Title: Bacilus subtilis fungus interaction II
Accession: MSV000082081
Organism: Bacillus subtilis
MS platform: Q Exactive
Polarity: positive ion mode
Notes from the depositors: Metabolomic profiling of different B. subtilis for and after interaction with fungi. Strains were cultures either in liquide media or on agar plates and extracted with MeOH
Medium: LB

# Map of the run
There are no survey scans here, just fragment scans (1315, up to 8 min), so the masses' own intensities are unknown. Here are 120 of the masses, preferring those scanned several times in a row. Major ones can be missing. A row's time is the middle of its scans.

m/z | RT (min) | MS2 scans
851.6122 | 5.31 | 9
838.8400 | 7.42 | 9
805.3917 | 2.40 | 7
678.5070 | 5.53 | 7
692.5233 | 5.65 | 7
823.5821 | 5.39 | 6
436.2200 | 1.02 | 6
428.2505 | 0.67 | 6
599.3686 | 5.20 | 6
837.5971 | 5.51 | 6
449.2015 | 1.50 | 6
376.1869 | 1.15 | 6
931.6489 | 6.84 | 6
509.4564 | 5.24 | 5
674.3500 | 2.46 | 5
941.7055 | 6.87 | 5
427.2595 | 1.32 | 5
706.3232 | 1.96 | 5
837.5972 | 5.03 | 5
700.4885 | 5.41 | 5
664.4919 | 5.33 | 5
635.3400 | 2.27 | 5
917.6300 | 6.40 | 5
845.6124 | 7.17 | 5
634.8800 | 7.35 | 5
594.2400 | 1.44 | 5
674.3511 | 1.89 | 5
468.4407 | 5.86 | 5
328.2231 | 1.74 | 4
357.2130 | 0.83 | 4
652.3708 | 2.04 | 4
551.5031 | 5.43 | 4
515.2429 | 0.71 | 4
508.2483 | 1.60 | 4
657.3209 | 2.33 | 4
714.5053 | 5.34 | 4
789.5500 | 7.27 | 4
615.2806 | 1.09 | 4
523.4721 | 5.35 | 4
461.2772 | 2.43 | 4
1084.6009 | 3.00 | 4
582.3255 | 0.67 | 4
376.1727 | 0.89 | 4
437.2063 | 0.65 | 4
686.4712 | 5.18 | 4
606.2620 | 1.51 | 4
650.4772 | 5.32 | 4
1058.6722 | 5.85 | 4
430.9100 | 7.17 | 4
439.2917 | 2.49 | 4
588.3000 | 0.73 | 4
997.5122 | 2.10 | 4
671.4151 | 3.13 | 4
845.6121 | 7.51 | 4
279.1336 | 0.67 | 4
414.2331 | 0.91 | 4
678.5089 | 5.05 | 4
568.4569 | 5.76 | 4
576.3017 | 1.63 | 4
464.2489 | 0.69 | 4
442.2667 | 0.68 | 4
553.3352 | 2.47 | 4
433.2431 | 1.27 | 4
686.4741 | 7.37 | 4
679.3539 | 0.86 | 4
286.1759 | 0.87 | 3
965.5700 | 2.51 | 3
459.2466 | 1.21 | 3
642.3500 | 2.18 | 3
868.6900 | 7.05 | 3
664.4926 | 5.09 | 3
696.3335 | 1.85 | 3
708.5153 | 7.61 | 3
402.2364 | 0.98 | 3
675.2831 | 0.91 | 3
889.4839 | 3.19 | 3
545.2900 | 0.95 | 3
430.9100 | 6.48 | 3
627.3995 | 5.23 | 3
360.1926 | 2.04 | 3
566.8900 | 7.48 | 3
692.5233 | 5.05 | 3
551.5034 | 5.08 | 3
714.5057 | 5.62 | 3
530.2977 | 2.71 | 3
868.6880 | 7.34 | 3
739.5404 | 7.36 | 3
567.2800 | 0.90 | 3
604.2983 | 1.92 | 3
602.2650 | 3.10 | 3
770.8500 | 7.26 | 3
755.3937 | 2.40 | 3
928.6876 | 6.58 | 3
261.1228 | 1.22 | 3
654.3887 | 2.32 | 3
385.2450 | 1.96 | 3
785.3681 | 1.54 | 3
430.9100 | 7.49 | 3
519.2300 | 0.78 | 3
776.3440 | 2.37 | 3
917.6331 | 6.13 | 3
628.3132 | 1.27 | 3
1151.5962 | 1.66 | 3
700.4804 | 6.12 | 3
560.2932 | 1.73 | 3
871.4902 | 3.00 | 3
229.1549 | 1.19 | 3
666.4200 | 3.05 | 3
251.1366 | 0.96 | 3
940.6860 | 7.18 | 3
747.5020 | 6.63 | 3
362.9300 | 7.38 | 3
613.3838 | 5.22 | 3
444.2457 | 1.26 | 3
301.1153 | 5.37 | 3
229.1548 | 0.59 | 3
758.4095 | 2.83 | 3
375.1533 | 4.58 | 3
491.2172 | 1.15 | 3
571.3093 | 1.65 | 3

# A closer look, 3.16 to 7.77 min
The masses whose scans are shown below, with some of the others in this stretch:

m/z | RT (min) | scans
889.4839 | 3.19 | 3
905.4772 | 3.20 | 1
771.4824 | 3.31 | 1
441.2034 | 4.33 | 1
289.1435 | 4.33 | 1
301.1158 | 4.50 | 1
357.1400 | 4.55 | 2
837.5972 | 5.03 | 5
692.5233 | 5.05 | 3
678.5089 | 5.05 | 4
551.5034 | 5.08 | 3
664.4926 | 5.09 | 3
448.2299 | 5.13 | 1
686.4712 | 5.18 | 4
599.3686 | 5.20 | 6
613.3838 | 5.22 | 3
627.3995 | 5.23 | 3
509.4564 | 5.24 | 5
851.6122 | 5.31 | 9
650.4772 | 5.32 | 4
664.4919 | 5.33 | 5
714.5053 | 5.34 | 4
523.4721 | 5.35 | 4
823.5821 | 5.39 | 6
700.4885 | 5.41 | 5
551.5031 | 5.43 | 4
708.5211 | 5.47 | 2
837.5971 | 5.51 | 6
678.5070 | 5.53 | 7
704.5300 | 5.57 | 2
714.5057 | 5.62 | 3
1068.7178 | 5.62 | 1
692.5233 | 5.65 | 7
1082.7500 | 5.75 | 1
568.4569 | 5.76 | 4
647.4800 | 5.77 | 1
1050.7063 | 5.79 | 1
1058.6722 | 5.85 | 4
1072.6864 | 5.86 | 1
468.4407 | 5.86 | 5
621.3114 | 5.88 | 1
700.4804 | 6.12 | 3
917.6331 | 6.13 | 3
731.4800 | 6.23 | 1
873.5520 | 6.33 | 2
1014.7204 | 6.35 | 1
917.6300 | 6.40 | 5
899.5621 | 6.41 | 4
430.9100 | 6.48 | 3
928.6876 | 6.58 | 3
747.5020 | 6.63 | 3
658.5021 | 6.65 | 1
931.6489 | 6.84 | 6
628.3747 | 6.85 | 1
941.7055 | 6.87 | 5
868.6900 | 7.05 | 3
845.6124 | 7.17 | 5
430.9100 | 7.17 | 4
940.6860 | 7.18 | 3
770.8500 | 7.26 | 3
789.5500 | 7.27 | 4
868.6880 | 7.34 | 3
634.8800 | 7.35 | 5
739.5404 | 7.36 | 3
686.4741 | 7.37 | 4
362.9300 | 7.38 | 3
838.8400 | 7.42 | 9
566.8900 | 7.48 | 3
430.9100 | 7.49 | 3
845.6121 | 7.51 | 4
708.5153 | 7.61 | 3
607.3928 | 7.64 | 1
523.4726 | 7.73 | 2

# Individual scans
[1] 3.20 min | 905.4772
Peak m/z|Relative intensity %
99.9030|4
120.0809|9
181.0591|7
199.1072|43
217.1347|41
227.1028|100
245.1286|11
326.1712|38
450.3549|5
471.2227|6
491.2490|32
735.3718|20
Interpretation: [M+H]+ of C46H64N8O11; a weak lead is CC(NC(=O)C(N)C(C)C)C(=O)N1CCCC1C(=O)NC(Cc1ccccc1)C(=O)N1CCCC1C(=O)NC(CCC(=O)O)C(=O)NC(C(=O)NC(Cc1ccccc1)C(=O)O)C(C)C or something close to it. Class: Carboxylic acids and derivatives.
Peaks: 735.3718 C38H51N6O9+; 326.1712 C15H24N3O5+; 245.1286 C14H17N2O2+; 227.1028 C10H15N2O4+; 217.1347 C13H17N2O+; 199.1072 C9H15N2O3+; 120.0809 C8H10N+
Ranked candidates for C46H64N8O11 [M+H]+: CC(NC(=O)C(N)C(C)C)C(=O)N1CCCC1C(=O)NC(Cc1ccccc1)C(=O)N1CCCC1C(=O)NC(CCC(=O)O)C(=O)NC(C(=O)NC(Cc1ccccc1)C(=O)O)C(C)C: 0.24; something else: 0.76

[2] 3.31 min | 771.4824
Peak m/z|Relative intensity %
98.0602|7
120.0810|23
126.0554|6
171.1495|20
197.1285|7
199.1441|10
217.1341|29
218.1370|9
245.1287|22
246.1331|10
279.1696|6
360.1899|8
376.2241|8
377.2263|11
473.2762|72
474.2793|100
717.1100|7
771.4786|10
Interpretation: Best ion formula, uncertain: C40H64N7O8+. What was isolated is the M+1 isotope of that ion.

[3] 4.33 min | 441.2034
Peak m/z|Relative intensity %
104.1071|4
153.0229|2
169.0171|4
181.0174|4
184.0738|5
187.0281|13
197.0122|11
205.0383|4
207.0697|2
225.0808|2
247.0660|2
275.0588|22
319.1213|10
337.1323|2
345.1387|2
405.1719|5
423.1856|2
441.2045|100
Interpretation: By mass alone: 104.1071 C5H14NO+. Commonly read as 104.1071 (choline), though other structures fit. No confident formula. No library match.

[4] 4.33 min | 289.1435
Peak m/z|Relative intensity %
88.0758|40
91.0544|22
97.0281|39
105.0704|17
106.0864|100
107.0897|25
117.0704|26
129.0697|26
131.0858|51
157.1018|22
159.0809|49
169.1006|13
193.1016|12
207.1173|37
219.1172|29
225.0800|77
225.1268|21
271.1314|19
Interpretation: Composition C17H21O4+; not identified further.
Peaks: 225.1268 C16H17O+ (CH2O2 + H2O lost); 207.1173 C16H15+; 193.1016 C15H13+; 169.1006 C13H13+; 159.0809 C11H11O+; 157.1018 C12H13+; 131.0858 C10H11+; 129.0697 C10H9+; 117.0704 C9H9+; 105.0704 C8H9+; 97.0281 C5H5O2+; 91.0544 C7H7+
Ranked candidates for C17H20O4 [M+H]+: C=C1C(=O)OC2C1CCC(=C)C1CC(OC(C)=O)C(=C)C12: 0.07; C=C1C(=O)OC2C1CC=C(C)C1CC(OC(C)=O)C(=C)C12: 0.04; something else: 0.89

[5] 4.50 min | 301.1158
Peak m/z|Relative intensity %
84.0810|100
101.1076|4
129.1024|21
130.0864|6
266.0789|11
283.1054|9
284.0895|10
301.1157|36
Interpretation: Likely formula C9H21N2O7P ([M+H]+, ion C9H22N2O7P+).
Peaks: 301.1157 precursor; 284.0895 C9H19NO7P+ (NH3 lost); 283.1054 C9H20N2O6P+ (H2O lost); 266.0789 C9H17NO6P+ (H2O + NH3 lost); 130.0864 C6H12NO2+; 129.1024 C6H13N2O+; 101.1076 C5H13N2+; 84.0810 C5H10N+
Ranked candidates for C9H21N2O7P [M+H]+: NCCCCC(N)C(=O)OCC(O)COP(=O)(O)O (in silico): 0.18; something else: 0.82

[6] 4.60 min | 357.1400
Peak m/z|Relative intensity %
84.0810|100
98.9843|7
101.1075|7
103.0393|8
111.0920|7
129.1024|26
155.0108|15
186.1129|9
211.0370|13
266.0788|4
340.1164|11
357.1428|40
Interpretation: By mass alone: 129.1024 C6H13N2O+, 111.0920 C6H11N2+, 103.0393 C4H7O3+, 101.1075 C5H13N2+, 84.0810 C5H10N+. Commonly read as 84.0810 (lysine or pipecolate immonium), though other structures fit. No confident formula. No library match.

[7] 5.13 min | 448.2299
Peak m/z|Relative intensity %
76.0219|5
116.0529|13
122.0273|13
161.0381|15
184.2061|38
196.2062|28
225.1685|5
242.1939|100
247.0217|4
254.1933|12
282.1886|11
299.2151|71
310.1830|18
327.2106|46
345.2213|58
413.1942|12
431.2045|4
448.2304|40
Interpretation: Candidate ion formulas, none certain: C20H38N3O4S2+ 0.53. If right, neutral C20H37N3O4S2, [M+H]+. Assuming C20H38N3O4S2+: peaks explained: 431.2045 C20H35N2O4S2+, 413.1942 C20H33N2O3S2+, 345.2213 C17H33N2O3S+, 327.2106 C17H31N2O2S+, 310.1830 C17H28NO2S+, 299.2151 C16H31N2OS+, 282.1886 C16H28NOS+, 254.1933 C15H28NS+, 247.0217 C8H11N2O3S2+, 242.1939 C14H28NS+, 196.2062 C13H26N+, 184.2061 C12H26N+, 122.0273 C3H8NO2S+, 116.0529 C5H10NS+, 76.0219 C2H6NS+. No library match.

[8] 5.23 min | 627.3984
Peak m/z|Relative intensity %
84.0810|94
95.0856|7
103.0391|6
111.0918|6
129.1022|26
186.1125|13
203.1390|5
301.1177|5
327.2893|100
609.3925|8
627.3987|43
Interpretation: By mass alone: 129.1022 C6H13N2O+, 111.0918 C6H11N2+, 103.0391 C4H7O3+, 95.0856 C7H11+, 84.0810 C5H10N+. Commonly read as 84.0810 (lysine or pipecolate immonium), though other structures fit. Candidate ion formulas, none certain: C29H60N2O10P+ 0.45. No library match.

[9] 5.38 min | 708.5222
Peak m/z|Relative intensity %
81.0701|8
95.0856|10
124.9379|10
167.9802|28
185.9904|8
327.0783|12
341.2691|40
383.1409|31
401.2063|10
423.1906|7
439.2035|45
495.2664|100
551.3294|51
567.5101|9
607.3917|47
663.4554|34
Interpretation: By mass alone: 95.0856 C7H11+, 81.0701 C6H9+. No confident formula. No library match.

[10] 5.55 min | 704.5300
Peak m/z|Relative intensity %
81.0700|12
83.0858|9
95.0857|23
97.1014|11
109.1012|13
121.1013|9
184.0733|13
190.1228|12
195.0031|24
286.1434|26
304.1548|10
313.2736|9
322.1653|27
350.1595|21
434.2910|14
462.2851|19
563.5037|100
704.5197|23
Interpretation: Best ion formula, uncertain: C38H74NO10+. The call may need more than this one scan.
Peaks: 563.5037 C36H67O4+; 350.1595 C18H24NO6+; 322.1653 C17H24NO5+; 313.2736 C19H37O3+; 304.1548 C17H22NO4+; 286.1434 C17H20NO3+; 190.1228 C12H16NO+; 121.1013 C9H13+; 109.1012 C8H13+; 97.1014 C7H13+; 95.0857 C7H11+; 83.0858 C6H11+; 81.0700 C6H9+

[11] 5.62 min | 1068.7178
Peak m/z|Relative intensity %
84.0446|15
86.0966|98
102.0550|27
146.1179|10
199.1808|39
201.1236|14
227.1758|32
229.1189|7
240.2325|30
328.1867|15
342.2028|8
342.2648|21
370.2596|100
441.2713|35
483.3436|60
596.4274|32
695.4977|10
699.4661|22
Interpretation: Level 4: C54H98N7O14+.
Peaks: 328.1867 C15H26N3O5+; 240.2325 C15H30NO+; 227.1758 C12H23N2O2+; 201.1236 C9H17N2O3+; 199.1808 C11H23N2O+; 146.1179 C7H16NO2+; 102.0550 C4H8NO2+; 86.0966 C5H12N+; 84.0446 C4H6NO+

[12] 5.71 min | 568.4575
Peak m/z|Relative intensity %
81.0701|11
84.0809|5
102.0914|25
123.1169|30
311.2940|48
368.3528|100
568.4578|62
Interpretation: Composition C33H62NO6+; not identified further. Class: Fatty Acyls.
Peaks: 568.4578 precursor; 368.3528 C23H46NO2+; 311.2940 C20H39O2+; 123.1169 C9H15+; 102.0914 C5H12NO+; 84.0809 C5H10N+; 81.0701 C6H9+

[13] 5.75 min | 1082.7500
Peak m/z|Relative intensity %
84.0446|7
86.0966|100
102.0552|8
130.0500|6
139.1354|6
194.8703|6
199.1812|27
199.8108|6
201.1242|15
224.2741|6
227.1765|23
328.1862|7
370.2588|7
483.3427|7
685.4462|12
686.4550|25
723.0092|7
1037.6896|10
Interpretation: Likely formula C55H97N7O13 ([M+NH4]+, ion C55H101N8O13+). Class: Peptidomimetics. What was isolated is the M+1 isotope of that ion.

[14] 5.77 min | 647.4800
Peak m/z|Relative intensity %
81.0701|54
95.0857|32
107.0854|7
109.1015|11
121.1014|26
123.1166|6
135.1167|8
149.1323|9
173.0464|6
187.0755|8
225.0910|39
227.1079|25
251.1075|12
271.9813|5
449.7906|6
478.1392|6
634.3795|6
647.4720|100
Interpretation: By mass alone: 149.1323 C11H17+, 135.1167 C10H15+, 123.1166 C9H15+, 121.1014 C9H13+, 109.1015 C8H13+, 107.0854 C8H11+, 95.0857 C7H11+, 81.0701 C6H9+. No confident formula. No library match.

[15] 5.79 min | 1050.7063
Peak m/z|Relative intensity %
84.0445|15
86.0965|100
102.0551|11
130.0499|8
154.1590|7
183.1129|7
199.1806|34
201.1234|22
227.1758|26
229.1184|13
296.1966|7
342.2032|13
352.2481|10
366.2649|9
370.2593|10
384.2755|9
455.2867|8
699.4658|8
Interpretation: Likely formula C54H95N7O13 ([M+H]+, ion C54H96N7O13+). Class: Peptidomimetics.
Peaks: 352.2481 C20H34NO4+; 296.1966 C15H26N3O3+; 229.1184 C10H17N2O4+; 227.1758 C12H23N2O2+; 201.1234 C9H17N2O3+; 199.1806 C11H23N2O+; 183.1129 C9H15N2O2+; 154.1590 C10H20N+; 130.0499 C5H8NO3+; 102.0551 C4H8NO2+; 86.0965 C5H12N+; 84.0445 C4H6NO+
Ranked candidates for C54H95N7O13 [M+H]+: CC(C)CCCCCCCCCC1CC(=O)NC(CCC(=O)O)C(=O)NC(CC(C)C)C(=O)NC(CC(C)C)C(=O)NC(CC(C)C)C(=O)NC(CC(=O)O)C(=O)NC(CC(C)C)C(=O)NC(CC(C)C)C(=O)O1 (in silico): 0.19; [Ile4,7]Surfactin, CCCCCCCCCCCCC1CC(=O)NC(CCC(=O)O)C(=O)NC(CC(C)C)C(=O)NC(CC(C)C)C(=O)NC(C(C)CC)C(=O)NC(CC(=O)O)C(=O)NC(CC(C)C)C(=O)NC(C(C)CC)C(=O)O1: 0.03; something else: 0.78

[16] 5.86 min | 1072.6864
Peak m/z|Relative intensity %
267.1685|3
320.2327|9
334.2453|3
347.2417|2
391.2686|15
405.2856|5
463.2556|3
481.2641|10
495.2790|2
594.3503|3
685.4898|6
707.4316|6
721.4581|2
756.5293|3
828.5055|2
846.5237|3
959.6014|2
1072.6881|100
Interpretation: Appears at about the same time as scan 15, and together they fit one molecule, C54H95N7O13, as [M+H]+ there and [M+Na]+ here. Likely Surfactin D, CC(C)CCCCCCCCCCC1CC(=O)NC(CCC(=O)O)C(=O)NC(CC(C)C)C(=O)NC(CC(C)C)C(=O)NC(C(C)C)C(=O)NC(CC(=O)O)C(=O)NC(CC(C)C)C(=O)NC(CC(C)C)C(=O)O1 or a close isomer (C54H95N7O13, [M+Na]+). Class: Peptidomimetics.
Peaks: 1072.6881 precursor; 959.6014 C48H84N6NaO12+; 347.2417 C17H32N4NaO2+; 334.2453 C14H32N5O4+; 267.1685 C12H24N2NaO3+
Ranked candidates for C54H95N7O13 [M+Na]+: Surfactin D, CC(C)CCCCCCCCCCC1CC(=O)NC(CCC(=O)O)C(=O)NC(CC(C)C)C(=O)NC(CC(C)C)C(=O)NC(C(C)C)C(=O)NC(CC(=O)O)C(=O)NC(CC(C)C)C(=O)NC(CC(C)C)C(=O)O1: 0.34; CCC(C)CCCCCCCCC1CC(=O)NC(CCC(=O)OC)C(=O)NC(CC(C)C)C(=O)NC(CC(C)C)C(=O)NC(C(C)C)C(=O)NC(CC(=O)O)C(=O)NC(CC(C)C)C(=O)NC(CC(C)C)C(=O)O1: 0.09; CCCC1NC(=O)C(CCC(=O)O)NC(=O)CC(CCCCCCCCCCCC(C)C)OC(=O)C(C(C)C)NC(=O)C(CC(C)C)NC(=O)C(CC(=O)O)NC(=O)C(CC(C)C)NC(=O)C(CC(C)C)NC1=O: 0.07; CCC(C)C1NC(=O)C(CC(C)C)NC(=O)C(CC(=O)O)NC(=O)C(C(C)C)NC(=O)C(CC(C)C)NC(=O)C(CC(C)C)NC(=O)C(CCC(=O)O)NC(=O)CC(CCCCCCCCCCC(C)C)OC1=O (in silico): 0.04; CCC(C)CCCCCCCCC1CC(=O)NC(CCC(=O)OC)C(=O)NC(CC(C)C)C(=O)NC(CC(C)C)C(=O)NC(C(C)C)C(=O)NC(CC(=O)O)C(=O)NC(CC(C)C)C(=O)NC(C(C)CC)C(=O)O1: 0.04; something else: 0.42

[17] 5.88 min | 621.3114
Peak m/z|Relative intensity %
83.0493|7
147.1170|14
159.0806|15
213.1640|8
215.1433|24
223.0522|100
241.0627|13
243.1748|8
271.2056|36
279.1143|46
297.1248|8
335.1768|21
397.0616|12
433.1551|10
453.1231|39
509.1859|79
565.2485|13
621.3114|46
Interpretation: Likely formula C33H50O7P2 ([M+H]+, ion C33H51O7P2+). Class: Benzene and substituted derivatives.
Peaks: 621.3114 precursor; 565.2485 C29H43O7P2+ (C4H8 lost); 509.1859 C25H35O7P2+; 453.1231 C21H27O7P2+; 433.1551 C19H31O7P2+; 397.0616 C17H19O7P2+; 335.1768 C19H28O3P+; 297.1248 C15H22O4P+; 279.1143 C15H20O3P+; 271.2056 C19H27O+; 243.1748 C17H23O+; 241.0627 C11H14O4P+; 223.0522 C11H12O3P+; 215.1433 C15H19O+; 213.1640 C16H21+; 159.0806 C11H11O+; 147.1170 C11H15+; 83.0493 C5H7O+

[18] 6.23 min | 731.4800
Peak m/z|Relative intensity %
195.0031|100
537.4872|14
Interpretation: Likely formula C37H73O10P ([M+Na]+, ion C37H73NaO10P+). Class: Glycerophospholipids.
Peaks: 195.0031 C3H9NaO6P+

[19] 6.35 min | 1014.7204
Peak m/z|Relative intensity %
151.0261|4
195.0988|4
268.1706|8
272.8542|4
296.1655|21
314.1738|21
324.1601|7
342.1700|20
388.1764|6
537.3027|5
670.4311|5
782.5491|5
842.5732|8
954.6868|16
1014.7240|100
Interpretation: Best ion formula, uncertain: C57H101NNaO12+. Another ion of the same compound would help confirm this.
Peaks: 1014.7240 precursor; 842.5732 C47H81NNaO10+; 670.4311 C37H61NNaO8+; 388.1764 C21H26NO6+; 342.1700 C20H24NO4+; 324.1601 C20H22NO3+; 314.1738 C17H25NNaO3+; 296.1655 C19H22NO2+; 268.1706 C18H22NO+; 195.0988 C9H16NaO3+; 151.0261 C7H5NO3+•

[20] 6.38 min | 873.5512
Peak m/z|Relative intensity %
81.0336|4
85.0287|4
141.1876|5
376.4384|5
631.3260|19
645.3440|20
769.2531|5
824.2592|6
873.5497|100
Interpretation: By mass alone: 85.0287 C4H5O2+, 81.0336 C5H5O+. No confident formula. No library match.

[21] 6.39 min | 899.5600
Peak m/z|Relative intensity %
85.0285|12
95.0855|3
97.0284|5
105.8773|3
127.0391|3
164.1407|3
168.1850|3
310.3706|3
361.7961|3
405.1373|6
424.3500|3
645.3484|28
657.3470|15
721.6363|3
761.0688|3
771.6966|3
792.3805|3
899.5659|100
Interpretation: By mass alone: 127.0391 C6H7O3+, 97.0284 C5H5O2+, 95.0855 C7H11+, 85.0285 C4H5O2+. No confident formula. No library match.

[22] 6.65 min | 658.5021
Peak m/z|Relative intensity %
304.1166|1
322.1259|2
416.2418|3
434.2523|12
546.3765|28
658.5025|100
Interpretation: Candidate ion formulas, none certain: C44H68NOS+ 0.11. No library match.

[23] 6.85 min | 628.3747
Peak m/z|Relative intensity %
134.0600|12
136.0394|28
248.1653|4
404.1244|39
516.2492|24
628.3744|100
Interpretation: Putatively Bemotrizinol (C38H49N3O5, [M+H]+): CCCCC(CC)COc1ccc(-c2nc(-c3ccc(OC)cc3)nc(-c3ccc(OCC(CC)CCCC)cc3O)n2)c(O)c1 Stereochemistry is not determined. Class: Phenol ethers.
Peaks: 628.3744 precursor; 516.2492 C30H34N3O5+; 404.1244 C22H18N3O5+; 248.1653 C15H22NO2+; 136.0394 C7H6NO2+; 134.0600 C8H8NO+

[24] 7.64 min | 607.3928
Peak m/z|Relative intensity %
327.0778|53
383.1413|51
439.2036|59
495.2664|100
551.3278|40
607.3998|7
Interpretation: Likely formula C38H55O4P ([M+H]+, ion C38H56O4P+). Class: Organic phosphoric acids and derivatives.
Peaks: 551.3278 C34H48O4P+ (C4H8 lost); 495.2664 C30H40O4P+; 439.2036 C26H32O4P+; 383.1413 C22H24O4P+; 327.0778 C18H16O4P+
Ranked candidates for C38H55O4P [M+H]+: CC(C)(C)c1ccc(OP(=O)(Oc2ccc(C(C)(C)C)cc2C(C)(C)C)Oc2ccc(C(C)(C)C)cc2C(C)(C)C)cc1 (in silico): 0.15; (2-tert-butylphenyl) bis(2,4-ditert-butylphenyl) phosphate, CC(C)(C)c1ccc(OP(=O)(Oc2ccccc2C(C)(C)C)Oc2ccc(C(C)(C)C)cc2C(C)(C)C)c(C(C)(C)C)c1: 0.14; something else: 0.71

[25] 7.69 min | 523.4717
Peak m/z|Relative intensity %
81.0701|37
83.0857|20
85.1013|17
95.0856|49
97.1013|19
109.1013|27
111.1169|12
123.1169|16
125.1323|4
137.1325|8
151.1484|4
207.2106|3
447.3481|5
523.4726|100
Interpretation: Best ion formula, uncertain: C33H63O4+.
Peaks: 523.4726 precursor; 207.2106 C15H27+; 151.1484 C11H19+; 137.1325 C10H17+; 125.1323 C9H17+; 123.1169 C9H15+; 111.1169 C8H15+; 109.1013 C8H13+; 97.1013 C7H13+; 95.0856 C7H11+; 85.1013 C6H13+; 83.0857 C6H11+; 81.0701 C6H9+

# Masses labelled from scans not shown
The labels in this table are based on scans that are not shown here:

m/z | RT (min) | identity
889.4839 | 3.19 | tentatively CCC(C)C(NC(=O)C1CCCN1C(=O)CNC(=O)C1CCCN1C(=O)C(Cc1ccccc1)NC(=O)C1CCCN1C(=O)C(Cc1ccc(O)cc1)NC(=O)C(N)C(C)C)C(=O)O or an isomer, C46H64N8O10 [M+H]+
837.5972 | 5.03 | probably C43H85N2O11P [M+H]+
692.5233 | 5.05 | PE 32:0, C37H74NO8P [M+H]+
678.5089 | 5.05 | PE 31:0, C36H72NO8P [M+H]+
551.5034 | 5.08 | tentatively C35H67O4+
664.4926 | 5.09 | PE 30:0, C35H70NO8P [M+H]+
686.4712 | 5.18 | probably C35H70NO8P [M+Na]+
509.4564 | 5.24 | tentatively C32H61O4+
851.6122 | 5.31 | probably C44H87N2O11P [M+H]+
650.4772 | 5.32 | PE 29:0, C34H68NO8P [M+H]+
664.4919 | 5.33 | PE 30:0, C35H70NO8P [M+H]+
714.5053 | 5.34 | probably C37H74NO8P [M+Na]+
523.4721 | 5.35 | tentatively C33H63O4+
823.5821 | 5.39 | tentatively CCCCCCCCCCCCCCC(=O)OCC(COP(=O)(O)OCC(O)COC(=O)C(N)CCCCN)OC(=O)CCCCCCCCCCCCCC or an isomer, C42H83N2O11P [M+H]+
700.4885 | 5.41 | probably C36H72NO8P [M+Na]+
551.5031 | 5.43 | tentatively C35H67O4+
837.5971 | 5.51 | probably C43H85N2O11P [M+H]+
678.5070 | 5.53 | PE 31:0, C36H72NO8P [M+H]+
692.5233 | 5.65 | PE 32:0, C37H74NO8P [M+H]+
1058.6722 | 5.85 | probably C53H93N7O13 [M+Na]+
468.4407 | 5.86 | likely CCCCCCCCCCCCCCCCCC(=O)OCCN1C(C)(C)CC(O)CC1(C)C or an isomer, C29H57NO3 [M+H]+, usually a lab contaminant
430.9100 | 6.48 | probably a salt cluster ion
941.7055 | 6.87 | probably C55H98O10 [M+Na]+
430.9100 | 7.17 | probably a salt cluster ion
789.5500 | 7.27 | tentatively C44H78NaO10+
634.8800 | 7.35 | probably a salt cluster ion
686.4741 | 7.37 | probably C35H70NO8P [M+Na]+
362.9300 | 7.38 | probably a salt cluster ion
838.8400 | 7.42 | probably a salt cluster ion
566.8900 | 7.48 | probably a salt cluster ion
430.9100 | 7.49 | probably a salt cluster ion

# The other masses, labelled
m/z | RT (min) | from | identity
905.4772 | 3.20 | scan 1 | tentatively CC(NC(=O)C(N)C(C)C)C(=O)N1CCCC1C(=O)NC(Cc1ccccc1)C(=O)N1CCCC1C(=O)NC(CCC(=O)O)C(=O)NC(C(=O)NC(Cc1ccccc1)C(=O)O)C(C)C or an isomer, C46H64N8O11 [M+H]+
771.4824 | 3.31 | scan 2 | perhaps an isotope peak of C40H64N7O8+
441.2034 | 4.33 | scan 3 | no label
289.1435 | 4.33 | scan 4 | C17H21O4+
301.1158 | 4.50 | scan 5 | probably C9H21N2O7P [M+H]+
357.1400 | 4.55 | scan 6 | no label
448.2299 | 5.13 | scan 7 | no label
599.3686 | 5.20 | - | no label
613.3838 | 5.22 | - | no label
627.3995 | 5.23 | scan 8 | no label
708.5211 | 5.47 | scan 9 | no label
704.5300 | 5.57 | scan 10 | tentatively C38H74NO10+
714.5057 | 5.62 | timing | probably [M+Na]+ of the molecule that gives 692.5233 (PE 32:0)
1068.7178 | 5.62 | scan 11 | C54H98N7O14+
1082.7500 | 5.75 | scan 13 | perhaps an isotope peak of C55H101N8O13+
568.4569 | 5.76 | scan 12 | C33H62NO6+
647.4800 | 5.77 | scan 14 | no label
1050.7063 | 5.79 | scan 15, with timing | probably [M+H]+ of the molecule that gives 1072.6864 (likely Surfactin D or an isomer)
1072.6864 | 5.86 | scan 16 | likely Surfactin D or an isomer, C54H95N7O13 [M+Na]+
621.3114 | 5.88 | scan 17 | probably C33H50O7P2 [M+H]+
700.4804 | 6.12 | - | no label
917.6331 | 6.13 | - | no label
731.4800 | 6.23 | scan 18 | probably C37H73O10P [M+Na]+
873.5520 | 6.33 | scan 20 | no label
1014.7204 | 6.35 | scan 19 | tentatively C57H101NNaO12+
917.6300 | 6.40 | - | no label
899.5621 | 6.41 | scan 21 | no label
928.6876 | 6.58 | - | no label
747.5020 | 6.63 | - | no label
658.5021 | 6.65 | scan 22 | no label
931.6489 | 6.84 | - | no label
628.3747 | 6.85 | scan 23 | putatively Bemotrizinol, C38H49N3O5 [M+H]+, usually a lab contaminant
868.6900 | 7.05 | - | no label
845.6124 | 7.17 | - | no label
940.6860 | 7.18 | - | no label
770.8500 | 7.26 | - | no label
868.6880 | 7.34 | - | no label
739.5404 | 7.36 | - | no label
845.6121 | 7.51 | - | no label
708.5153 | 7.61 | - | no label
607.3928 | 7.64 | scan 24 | probably C38H55O4P [M+H]+
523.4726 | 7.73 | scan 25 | tentatively C33H63O4+

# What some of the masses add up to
- At 5.65 min, 2 masses probably come from one molecule, PE 32:0 (C37H74NO8P): 692.5233 [M+H]+ and 714.5057 [M+Na]+.
- At 5.86 min, 2 masses probably come from one molecule, likely Surfactin D or an isomer (C54H95N7O13): 1072.6864 [M+Na]+ and 1050.7063 [M+H]+.